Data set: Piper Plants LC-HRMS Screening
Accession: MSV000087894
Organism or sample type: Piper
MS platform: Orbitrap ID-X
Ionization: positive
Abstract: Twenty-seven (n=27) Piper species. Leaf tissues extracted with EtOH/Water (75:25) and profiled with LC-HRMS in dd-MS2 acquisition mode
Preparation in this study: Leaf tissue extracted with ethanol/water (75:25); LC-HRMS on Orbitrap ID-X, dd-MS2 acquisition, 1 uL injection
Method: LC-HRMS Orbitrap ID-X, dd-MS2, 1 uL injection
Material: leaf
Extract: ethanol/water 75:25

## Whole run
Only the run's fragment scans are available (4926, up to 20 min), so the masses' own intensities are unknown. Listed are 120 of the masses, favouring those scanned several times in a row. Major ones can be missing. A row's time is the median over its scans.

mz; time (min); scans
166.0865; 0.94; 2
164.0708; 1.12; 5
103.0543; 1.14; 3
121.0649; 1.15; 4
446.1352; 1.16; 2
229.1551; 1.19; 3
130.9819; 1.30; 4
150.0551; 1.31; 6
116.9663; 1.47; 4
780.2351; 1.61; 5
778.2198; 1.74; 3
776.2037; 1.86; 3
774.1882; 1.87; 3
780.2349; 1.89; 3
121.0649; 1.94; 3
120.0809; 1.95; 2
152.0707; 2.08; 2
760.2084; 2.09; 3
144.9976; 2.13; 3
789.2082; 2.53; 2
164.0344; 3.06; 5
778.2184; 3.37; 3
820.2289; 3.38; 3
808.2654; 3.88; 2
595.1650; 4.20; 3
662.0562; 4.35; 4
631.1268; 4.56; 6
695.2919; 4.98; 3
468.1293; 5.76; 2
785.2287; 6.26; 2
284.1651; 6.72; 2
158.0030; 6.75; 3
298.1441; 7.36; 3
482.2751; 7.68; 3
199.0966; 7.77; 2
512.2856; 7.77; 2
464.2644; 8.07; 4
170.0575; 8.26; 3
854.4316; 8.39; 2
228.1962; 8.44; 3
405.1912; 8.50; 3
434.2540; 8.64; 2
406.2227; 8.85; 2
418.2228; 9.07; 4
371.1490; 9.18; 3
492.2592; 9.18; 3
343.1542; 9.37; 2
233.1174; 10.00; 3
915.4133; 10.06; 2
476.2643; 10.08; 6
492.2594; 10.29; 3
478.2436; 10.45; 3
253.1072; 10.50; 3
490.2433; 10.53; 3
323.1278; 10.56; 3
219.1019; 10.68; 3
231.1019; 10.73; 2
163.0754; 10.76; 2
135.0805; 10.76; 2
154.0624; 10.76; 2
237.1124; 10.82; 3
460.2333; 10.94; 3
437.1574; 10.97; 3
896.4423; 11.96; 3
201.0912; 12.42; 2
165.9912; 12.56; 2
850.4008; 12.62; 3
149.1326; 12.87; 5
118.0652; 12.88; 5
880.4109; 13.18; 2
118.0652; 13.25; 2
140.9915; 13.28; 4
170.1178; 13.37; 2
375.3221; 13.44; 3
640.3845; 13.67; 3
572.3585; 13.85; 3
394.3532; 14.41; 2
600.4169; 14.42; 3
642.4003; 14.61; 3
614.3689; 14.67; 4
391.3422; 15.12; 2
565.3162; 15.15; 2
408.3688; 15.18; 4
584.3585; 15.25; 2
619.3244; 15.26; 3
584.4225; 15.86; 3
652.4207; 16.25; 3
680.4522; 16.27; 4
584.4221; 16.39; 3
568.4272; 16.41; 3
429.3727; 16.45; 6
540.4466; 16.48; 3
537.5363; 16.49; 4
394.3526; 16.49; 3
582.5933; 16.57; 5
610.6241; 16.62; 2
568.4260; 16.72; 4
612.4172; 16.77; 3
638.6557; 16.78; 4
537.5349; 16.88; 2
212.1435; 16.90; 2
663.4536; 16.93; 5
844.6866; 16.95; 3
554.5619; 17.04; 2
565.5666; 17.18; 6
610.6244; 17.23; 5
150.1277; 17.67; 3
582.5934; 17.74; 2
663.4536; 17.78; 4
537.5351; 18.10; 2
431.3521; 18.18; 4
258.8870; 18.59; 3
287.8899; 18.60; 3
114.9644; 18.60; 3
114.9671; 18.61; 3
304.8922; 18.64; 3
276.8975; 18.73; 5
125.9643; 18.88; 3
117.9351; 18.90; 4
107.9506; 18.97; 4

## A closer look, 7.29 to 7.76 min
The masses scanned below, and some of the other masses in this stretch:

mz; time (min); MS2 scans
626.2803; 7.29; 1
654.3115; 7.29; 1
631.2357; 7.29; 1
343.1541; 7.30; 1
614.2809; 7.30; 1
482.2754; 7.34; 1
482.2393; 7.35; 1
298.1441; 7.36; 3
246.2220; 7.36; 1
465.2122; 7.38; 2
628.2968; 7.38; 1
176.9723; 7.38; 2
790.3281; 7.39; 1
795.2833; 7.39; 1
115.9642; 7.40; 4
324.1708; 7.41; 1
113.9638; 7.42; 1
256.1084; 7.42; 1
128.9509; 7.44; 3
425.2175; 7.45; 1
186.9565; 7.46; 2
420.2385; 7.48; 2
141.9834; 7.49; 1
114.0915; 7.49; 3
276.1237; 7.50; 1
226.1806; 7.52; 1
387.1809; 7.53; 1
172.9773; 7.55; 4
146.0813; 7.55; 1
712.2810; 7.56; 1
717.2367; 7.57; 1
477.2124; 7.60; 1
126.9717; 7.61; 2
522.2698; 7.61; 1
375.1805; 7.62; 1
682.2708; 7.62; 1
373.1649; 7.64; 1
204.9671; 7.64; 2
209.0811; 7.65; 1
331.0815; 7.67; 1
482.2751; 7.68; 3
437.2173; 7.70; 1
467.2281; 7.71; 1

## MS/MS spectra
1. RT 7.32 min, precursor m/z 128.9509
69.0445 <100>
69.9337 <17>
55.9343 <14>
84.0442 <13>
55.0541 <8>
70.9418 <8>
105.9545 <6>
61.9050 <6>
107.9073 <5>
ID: Ion formula probably C2H3Cl2O2+. The call may need more than this one scan. Some main peaks are unassigned, so the spectrum may be mixed.

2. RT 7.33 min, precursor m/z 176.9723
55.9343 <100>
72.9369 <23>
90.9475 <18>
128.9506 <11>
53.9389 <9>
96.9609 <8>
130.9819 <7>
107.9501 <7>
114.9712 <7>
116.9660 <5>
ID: Reads as inorganic or metal-containing ion. Estimated probability 0.80.

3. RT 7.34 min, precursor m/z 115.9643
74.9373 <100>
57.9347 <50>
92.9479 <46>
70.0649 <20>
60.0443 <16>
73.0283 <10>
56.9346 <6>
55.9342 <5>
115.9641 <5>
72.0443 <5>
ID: Probably not a sample metabolite as such: nickel adduct ion, NiC2H4NO+. Estimated probability 0.86.

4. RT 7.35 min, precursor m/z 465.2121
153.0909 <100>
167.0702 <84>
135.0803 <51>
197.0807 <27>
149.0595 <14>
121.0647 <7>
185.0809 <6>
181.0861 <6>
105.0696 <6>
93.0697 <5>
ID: Peaks explained: 167.0702 C9H11O3+, 153.0909 C9H13O2+, 135.0803 C9H11O+. The ion is C24H33O9+. Estimated probability 0.96.

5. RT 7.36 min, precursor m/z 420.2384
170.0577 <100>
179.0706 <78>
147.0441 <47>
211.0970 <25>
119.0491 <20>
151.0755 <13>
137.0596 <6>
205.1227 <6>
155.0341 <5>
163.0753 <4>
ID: Peaks explained: 211.0970 C11H15O4+, 179.0706 C10H11O3+, 147.0441 C9H7O2+. Ion formula probably C23H34NO6+. Estimated probability 0.59.

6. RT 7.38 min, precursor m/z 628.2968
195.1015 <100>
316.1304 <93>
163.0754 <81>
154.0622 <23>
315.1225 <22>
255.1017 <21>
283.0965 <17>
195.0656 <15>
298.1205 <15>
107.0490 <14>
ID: Ranked ion formulas (unconfirmed): C30H46NO13+ 0.82. The first would be C30H42O13 as [M+NH4]+. Under C30H46NO13+: assigned product ions: 195.1015 C11H15O3+, 163.0754 C10H11O2+. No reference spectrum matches.

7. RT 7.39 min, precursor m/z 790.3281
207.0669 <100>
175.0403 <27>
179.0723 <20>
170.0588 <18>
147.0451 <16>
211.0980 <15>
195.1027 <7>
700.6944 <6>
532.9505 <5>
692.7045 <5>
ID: Ion formula probably C39H52NO16+. Estimated probability 0.82.

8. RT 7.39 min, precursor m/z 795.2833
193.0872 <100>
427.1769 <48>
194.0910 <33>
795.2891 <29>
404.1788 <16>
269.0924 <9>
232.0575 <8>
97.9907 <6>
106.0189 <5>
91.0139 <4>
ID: Ion formula probably C39H48NaO16+. Another ion of the same compound would help confirm this.

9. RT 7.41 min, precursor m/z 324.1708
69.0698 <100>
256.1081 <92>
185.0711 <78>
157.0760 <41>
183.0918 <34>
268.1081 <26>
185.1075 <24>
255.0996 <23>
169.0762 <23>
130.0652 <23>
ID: Peaks explained: 256.1081 C14H14N3O2+, 185.0711 C11H9N2O+, 69.0698 C5H9+. [M+H]+ of neoechinulin A (C19H21N3O2); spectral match. c12ccccc1c(C=C1NC(=O)C(C)NC1=O)c(C(C)(C)C=C)[nH]2 Could also be C=CC(C)(C)c1[nH]c2ccccc2c1Cc1[nH]c(=O)c(C)nc1O. Class: Organic acids and derivatives / Carboxylic acids and derivatives.

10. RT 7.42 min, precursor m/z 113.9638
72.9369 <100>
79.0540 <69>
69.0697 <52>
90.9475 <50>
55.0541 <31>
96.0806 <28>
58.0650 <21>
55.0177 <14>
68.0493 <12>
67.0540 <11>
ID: Probably not a sample metabolite as such: iron adduct ion, FeC2H4NO+. A better scan would help confirm this. Estimated probability 0.95.

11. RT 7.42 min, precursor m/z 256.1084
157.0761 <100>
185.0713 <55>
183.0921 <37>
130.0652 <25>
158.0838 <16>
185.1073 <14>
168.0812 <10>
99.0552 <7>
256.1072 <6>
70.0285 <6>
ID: Fragment formulas: 185.0713 C11H9N2O+, 183.0921 C12H11N2+, 157.0761 C10H9N2+, 130.0652 C9H8N+. C14H14N3O2+; most likely C14H13N3O2 as [M+H]+. No structure assigned. Estimated probability 0.96.
Ranked candidates for C14H13N3O2 [M+H]+:
- 3-(1H-indol-3-ylmethylidene)-6-methylpiperazine-2,5-dione, CC1NC(=O)C(=Cc2c[nH]c3ccccc23)NC1=O 0.17
- other 0.83

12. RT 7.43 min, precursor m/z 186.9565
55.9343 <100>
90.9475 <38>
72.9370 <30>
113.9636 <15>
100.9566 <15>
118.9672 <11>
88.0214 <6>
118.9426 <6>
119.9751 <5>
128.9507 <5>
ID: Reads as inorganic or metal-containing ion. Estimated probability 0.80.

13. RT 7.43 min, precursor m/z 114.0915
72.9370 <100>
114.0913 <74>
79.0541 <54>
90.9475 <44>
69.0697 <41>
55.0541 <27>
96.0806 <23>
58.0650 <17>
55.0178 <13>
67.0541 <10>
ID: Mass differences fit H2O to 96.0806, H2O + NH3 to 79.0541, CH3NO to 69.0697, C3H9N to 55.0178. Assigned product ions: 79.0541 C6H7+, 69.0697 C5H9+, 55.0541 C4H7+. C6H12NO+; most likely C6H11NO as [M+H]+. No structure assigned. Estimated probability 0.79.
Ranked candidates:
- Caprolactam, OC1=NCCCCC1 as [M+H]+ 0.12
- Aminocaproic acid, NCCCCCC(=O)O as [M+H-H2O]+ 0.04
- Leucine, CC(C)CC(N)C(=O)O as [M+H-H2O]+ 0.04
- 3-iminohexan-2-one, CCCC(=N)C(C)=O as [M+H]+ 0.03
- other 0.77

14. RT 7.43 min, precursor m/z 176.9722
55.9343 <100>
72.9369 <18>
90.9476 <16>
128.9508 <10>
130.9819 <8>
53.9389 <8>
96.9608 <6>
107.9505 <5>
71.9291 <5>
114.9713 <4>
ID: Reads as inorganic or metal-containing ion. Estimated probability 0.80.

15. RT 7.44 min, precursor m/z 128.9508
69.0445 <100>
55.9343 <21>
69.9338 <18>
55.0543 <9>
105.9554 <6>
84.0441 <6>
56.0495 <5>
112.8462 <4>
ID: Ion formula probably C2H3Cl2O2+. The call may need more than this one scan. Some main peaks are unassigned, so the spectrum may be mixed.

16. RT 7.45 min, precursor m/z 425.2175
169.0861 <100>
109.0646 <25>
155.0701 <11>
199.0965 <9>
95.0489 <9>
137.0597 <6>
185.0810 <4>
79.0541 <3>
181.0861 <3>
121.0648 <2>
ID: Assigned product ions: 169.0861 C9H13O3+, 155.0701 C8H11O3+, 109.0646 C7H9O+. Ion C22H33O8+; neutral C22H32O8, RDBE 7; structure open.

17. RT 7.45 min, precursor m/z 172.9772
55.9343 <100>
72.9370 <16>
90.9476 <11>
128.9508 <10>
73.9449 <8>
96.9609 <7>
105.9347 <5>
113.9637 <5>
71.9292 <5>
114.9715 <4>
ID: Reads as inorganic or metal-containing ion. Estimated probability 0.80.

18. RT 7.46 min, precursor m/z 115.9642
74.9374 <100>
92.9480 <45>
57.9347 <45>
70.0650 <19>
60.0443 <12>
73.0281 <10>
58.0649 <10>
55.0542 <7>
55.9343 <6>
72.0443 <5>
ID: Probably not a sample metabolite as such: nickel adduct ion, NiC2H4NO+. Estimated probability 0.86.

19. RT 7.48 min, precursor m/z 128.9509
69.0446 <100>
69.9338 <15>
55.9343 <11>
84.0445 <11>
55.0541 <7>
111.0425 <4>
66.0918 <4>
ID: Ion formula probably C2H3Cl2O2+. The call may need more than this one scan. Some main peaks are unassigned, so the spectrum may be mixed.

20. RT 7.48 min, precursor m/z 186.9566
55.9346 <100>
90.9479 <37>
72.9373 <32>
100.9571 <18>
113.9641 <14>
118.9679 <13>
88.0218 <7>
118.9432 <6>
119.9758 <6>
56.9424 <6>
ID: Reads as inorganic or metal-containing ion. Estimated probability 0.80.

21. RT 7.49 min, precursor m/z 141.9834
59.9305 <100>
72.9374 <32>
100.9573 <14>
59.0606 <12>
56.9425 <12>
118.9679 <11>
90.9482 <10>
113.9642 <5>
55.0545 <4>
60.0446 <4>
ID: Reads as inorganic or metal-containing ion. Estimated probability 0.80.

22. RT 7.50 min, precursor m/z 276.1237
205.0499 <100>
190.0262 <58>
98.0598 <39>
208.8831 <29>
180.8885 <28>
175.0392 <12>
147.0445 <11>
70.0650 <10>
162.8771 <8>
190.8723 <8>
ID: Assigned product ions: 205.0499 C11H9O4+, 175.0392 C10H7O3+, 147.0445 C9H7O2+, 98.0598 C5H8NO+. [M+H]+ of C15H17NO4; a weak lead is COc1cc2c(cc1C=CC(=O)N1CCCC1)OCO2 or something close to it. Estimated probability 0.50.
Ranked candidates for C15H17NO4 [M+H]+:
- COc1cc2c(cc1C=CC(=O)N1CCCC1)OCO2 0.20
- COc1cc(C=CC(=O)N2CCCC2)cc2c1OCO2 0.05
- other 0.75

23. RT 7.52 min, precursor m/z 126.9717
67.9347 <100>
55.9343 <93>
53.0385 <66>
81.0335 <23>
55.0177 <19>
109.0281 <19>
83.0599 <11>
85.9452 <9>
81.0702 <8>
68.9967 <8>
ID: Probably not a sample metabolite as such: iron adduct ion, FeC3H5NO+. Estimated probability 0.97.

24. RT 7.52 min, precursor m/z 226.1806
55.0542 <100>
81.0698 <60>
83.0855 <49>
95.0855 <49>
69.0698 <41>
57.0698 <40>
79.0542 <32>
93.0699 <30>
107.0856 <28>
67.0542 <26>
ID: Fragment formulas: 83.0855 C6H11+, 81.0698 C6H9+, 55.0542 C4H7+. The ion is C13H24NO2+. Estimated probability 1.00.

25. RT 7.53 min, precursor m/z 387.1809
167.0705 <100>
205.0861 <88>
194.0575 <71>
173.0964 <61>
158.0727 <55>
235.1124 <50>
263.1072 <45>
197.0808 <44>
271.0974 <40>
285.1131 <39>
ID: Assigned ions: 235.1124 C17H15O+, 205.0861 C12H13O3+, 197.0808 C10H13O4+, 173.0964 C12H13O+, 167.0705 C9H11O3+. The ion is C22H27O6+. Estimated probability 1.00.

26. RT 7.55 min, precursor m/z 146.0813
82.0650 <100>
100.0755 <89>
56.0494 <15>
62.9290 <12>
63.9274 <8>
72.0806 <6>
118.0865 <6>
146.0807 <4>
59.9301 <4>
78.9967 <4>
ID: Assigned ions: 118.0865 C5H12NO2+, 100.0755 C5H10NO+, 82.0650 C5H8N+, 72.0806 C4H10N+, 56.0494 C3H6N+. C6H12NO3+; most likely C6H11NO3 as [M+H]+. No structure assigned. Estimated probability 0.99.
Ranked candidates for C6H11NO3 [M+H]+:
- CN1CC(O)CC1C(=O)O 0.37
- O=C(O)C1CCC(O)CN1 0.07
- (4-hydroxy-1-methylpyrrolidin-2-yl) formate, CN1CC(O)CC1OC=O 0.04
- other 0.52

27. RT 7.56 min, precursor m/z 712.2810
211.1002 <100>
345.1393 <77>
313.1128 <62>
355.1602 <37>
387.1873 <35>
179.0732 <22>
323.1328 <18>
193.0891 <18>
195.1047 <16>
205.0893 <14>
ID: Ion formula probably C33H46NO16+. Estimated probability 0.82.

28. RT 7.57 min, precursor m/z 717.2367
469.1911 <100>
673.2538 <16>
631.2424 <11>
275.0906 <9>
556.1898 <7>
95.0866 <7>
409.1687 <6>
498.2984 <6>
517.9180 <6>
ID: Peaks explained: 469.1911 C19H33O13+, 275.0906 C15H15O5+. Ion formula probably C33H42NaO16+. Estimated probability 0.85.

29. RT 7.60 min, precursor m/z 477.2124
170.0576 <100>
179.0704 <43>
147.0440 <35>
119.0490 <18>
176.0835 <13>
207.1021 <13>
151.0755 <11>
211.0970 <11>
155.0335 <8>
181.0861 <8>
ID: Fragment formulas: 211.0970 C11H15O4+, 207.1021 C12H15O3+, 179.0704 C10H11O3+, 151.0755 C9H11O2+, 147.0440 C9H7O2+, 119.0490 C8H7O+. Ion formula probably C25H33O9+. Estimated probability 0.65.
Ranked candidates for C25H32O9 [M+H]+:
- CCC(C)CC(=O)OC1OC=C(CO)C2CC(OC(=O)C=Cc3ccc(O)cc3)C(O)(CO)C12 0.21
- CCC(C)CC(=O)OC1OC=C(CO)C2CC(O)C(O)(COC(=O)C=Cc3ccc(O)cc3)C12 0.16
- other 0.63

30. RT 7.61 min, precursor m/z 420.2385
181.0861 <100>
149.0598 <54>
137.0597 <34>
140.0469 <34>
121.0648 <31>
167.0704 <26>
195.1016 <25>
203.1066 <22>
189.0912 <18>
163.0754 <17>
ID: The ion is C23H34NO6+. Estimated probability 0.99.

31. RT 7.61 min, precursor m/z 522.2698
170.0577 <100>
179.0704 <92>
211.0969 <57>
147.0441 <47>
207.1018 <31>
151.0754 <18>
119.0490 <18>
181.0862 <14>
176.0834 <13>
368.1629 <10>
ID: By mass alone: 151.0754 C9H11O2+. No formula scored well. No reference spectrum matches.

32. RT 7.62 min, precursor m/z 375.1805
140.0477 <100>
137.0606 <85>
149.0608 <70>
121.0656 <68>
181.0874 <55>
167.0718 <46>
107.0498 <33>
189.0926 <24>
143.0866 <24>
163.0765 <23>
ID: Peaks explained: 121.0656 C8H9O+, 107.0498 C7H7O+. The ion is C21H27O6+.

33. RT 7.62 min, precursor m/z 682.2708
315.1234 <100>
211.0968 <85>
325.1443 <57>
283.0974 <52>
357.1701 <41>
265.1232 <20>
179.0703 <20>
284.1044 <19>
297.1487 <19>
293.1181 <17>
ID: Assigned product ions: 357.1701 C21H25O5+, 315.1234 C18H19O5+, 211.0968 C11H15O4+. Ion formula probably C32H44NO15+. Estimated probability 0.79.

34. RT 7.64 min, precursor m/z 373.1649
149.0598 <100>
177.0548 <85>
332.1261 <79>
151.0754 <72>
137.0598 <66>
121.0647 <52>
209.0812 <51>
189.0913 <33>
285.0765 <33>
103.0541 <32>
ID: Assigned product ions: 177.0548 C10H9O3+, 149.0598 C9H9O2+. The ion is C21H25O6+. Estimated probability 1.00.

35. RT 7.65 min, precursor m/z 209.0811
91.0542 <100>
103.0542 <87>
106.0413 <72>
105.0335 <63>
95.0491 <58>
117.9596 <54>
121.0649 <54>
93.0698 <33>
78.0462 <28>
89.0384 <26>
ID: Fragments: 121.0649 C8H9O+, 105.0335 C7H5O+, 103.0542 C8H7+, 95.0491 C6H7O+, 93.0698 C7H9+, 91.0542 C7H7+. C11H13O4+; most likely C11H12O4 as [M+H]+. No structure assigned. Estimated probability 0.77.

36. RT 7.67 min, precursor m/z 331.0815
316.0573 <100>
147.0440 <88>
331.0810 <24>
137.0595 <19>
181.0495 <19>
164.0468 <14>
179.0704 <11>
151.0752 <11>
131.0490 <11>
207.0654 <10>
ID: Assigned product ions: 181.0495 C9H9O4+, 179.0704 C10H11O3+, 147.0440 C9H7O2+, 137.0595 C8H9O2+. The ion is C17H15O7+. Estimated probability 1.00. Likely class: Flavonoids.

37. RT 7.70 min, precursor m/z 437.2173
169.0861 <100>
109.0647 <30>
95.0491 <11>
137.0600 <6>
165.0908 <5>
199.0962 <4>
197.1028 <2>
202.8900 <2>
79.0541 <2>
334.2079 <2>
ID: Assigned ions: 169.0861 C9H13O3+, 109.0647 C7H9O+. Ion formula probably C23H33O8+. Estimated probability 0.78.

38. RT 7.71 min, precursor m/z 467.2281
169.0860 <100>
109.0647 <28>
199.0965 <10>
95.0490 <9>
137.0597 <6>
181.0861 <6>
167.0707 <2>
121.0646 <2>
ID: Peaks explained: 169.0860 C9H13O3+, 109.0647 C7H9O+. Level 4: C24H35O9+.

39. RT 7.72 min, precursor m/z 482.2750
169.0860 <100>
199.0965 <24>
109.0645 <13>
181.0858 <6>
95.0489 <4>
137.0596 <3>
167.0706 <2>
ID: Peaks explained: 199.0965 C10H15O4+, 181.0858 C10H13O3+, 169.0860 C9H13O3+, 109.0645 C7H9O+. Ion formula probably C25H40NO8+. Estimated probability 0.58.

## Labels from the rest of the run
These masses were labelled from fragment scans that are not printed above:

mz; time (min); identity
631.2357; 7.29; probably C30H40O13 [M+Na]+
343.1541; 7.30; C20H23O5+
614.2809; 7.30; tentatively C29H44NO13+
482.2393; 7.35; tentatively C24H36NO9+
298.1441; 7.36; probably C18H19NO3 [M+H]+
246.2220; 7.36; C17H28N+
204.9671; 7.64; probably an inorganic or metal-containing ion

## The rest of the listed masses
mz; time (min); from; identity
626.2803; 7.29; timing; probably [M+NH4]+ of the molecule that gives 631.2357 (C30H40O13)
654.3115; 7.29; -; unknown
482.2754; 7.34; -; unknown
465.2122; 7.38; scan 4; C24H33O9+
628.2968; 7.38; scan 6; unknown
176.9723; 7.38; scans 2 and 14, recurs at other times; probably an inorganic or metal-containing ion (perhaps background, or a peak's tail)
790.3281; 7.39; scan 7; tentatively C39H52NO16+
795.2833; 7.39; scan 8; tentatively C39H48NaO16+
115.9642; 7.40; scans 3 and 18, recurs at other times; probably a nickel adduct ion (perhaps background, or a peak's tail)
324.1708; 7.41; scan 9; putatively neoechinulin A or an isomer, C19H21N3O2 [M+H]+
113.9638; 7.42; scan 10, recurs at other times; probably an iron adduct ion (perhaps background, or a peak's tail)
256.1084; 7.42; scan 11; probably C14H13N3O2 [M+H]+
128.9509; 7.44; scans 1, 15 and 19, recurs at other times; tentatively C2H3Cl2O2+ (the spectrum may be mixed) (perhaps background, or a peak's tail)
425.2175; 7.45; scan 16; C22H33O8+
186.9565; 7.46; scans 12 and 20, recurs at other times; probably an inorganic or metal-containing ion (perhaps background, or a peak's tail)
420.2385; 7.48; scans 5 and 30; tentatively C23H34NO6+
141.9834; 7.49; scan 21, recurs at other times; probably an inorganic or metal-containing ion (perhaps background, or a peak's tail)
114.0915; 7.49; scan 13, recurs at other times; probably C6H11NO [M+H]+ (perhaps background, or a peak's tail)
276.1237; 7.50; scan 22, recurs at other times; tentatively COc1cc2c(cc1C=CC(=O)N1CCCC1)OCO2 or an isomer, C15H17NO4 [M+H]+ (perhaps background, or a peak's tail)
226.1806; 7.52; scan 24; C13H24NO2+
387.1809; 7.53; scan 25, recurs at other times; C22H27O6+ (perhaps background, or a peak's tail)
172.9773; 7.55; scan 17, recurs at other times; probably an inorganic or metal-containing ion (perhaps background, or a peak's tail)
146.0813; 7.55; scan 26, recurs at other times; probably C6H11NO3 [M+H]+ (perhaps background, or a peak's tail)
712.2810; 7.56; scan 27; tentatively C33H46NO16+
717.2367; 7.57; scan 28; tentatively C33H42NaO16+
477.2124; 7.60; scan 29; tentatively C25H33O9+
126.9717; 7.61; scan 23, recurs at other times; probably an iron adduct ion (perhaps background, or a peak's tail)
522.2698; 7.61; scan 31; unknown
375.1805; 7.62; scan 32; probably C21H27O6+
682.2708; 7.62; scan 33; tentatively C32H44NO15+
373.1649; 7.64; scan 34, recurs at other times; C21H25O6+ (perhaps background, or a peak's tail)
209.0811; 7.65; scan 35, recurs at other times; probably C11H12O4 [M+H]+ (perhaps background, or a peak's tail)
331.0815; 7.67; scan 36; C17H15O7+
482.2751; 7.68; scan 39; tentatively C25H40NO8+
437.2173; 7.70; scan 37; tentatively C23H33O8+
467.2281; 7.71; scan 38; C24H35O9+

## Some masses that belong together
- At 7.29 min, 2 masses probably come from one molecule, C30H40O13: 631.2357 [M+Na]+ and 626.2803 [M+NH4]+.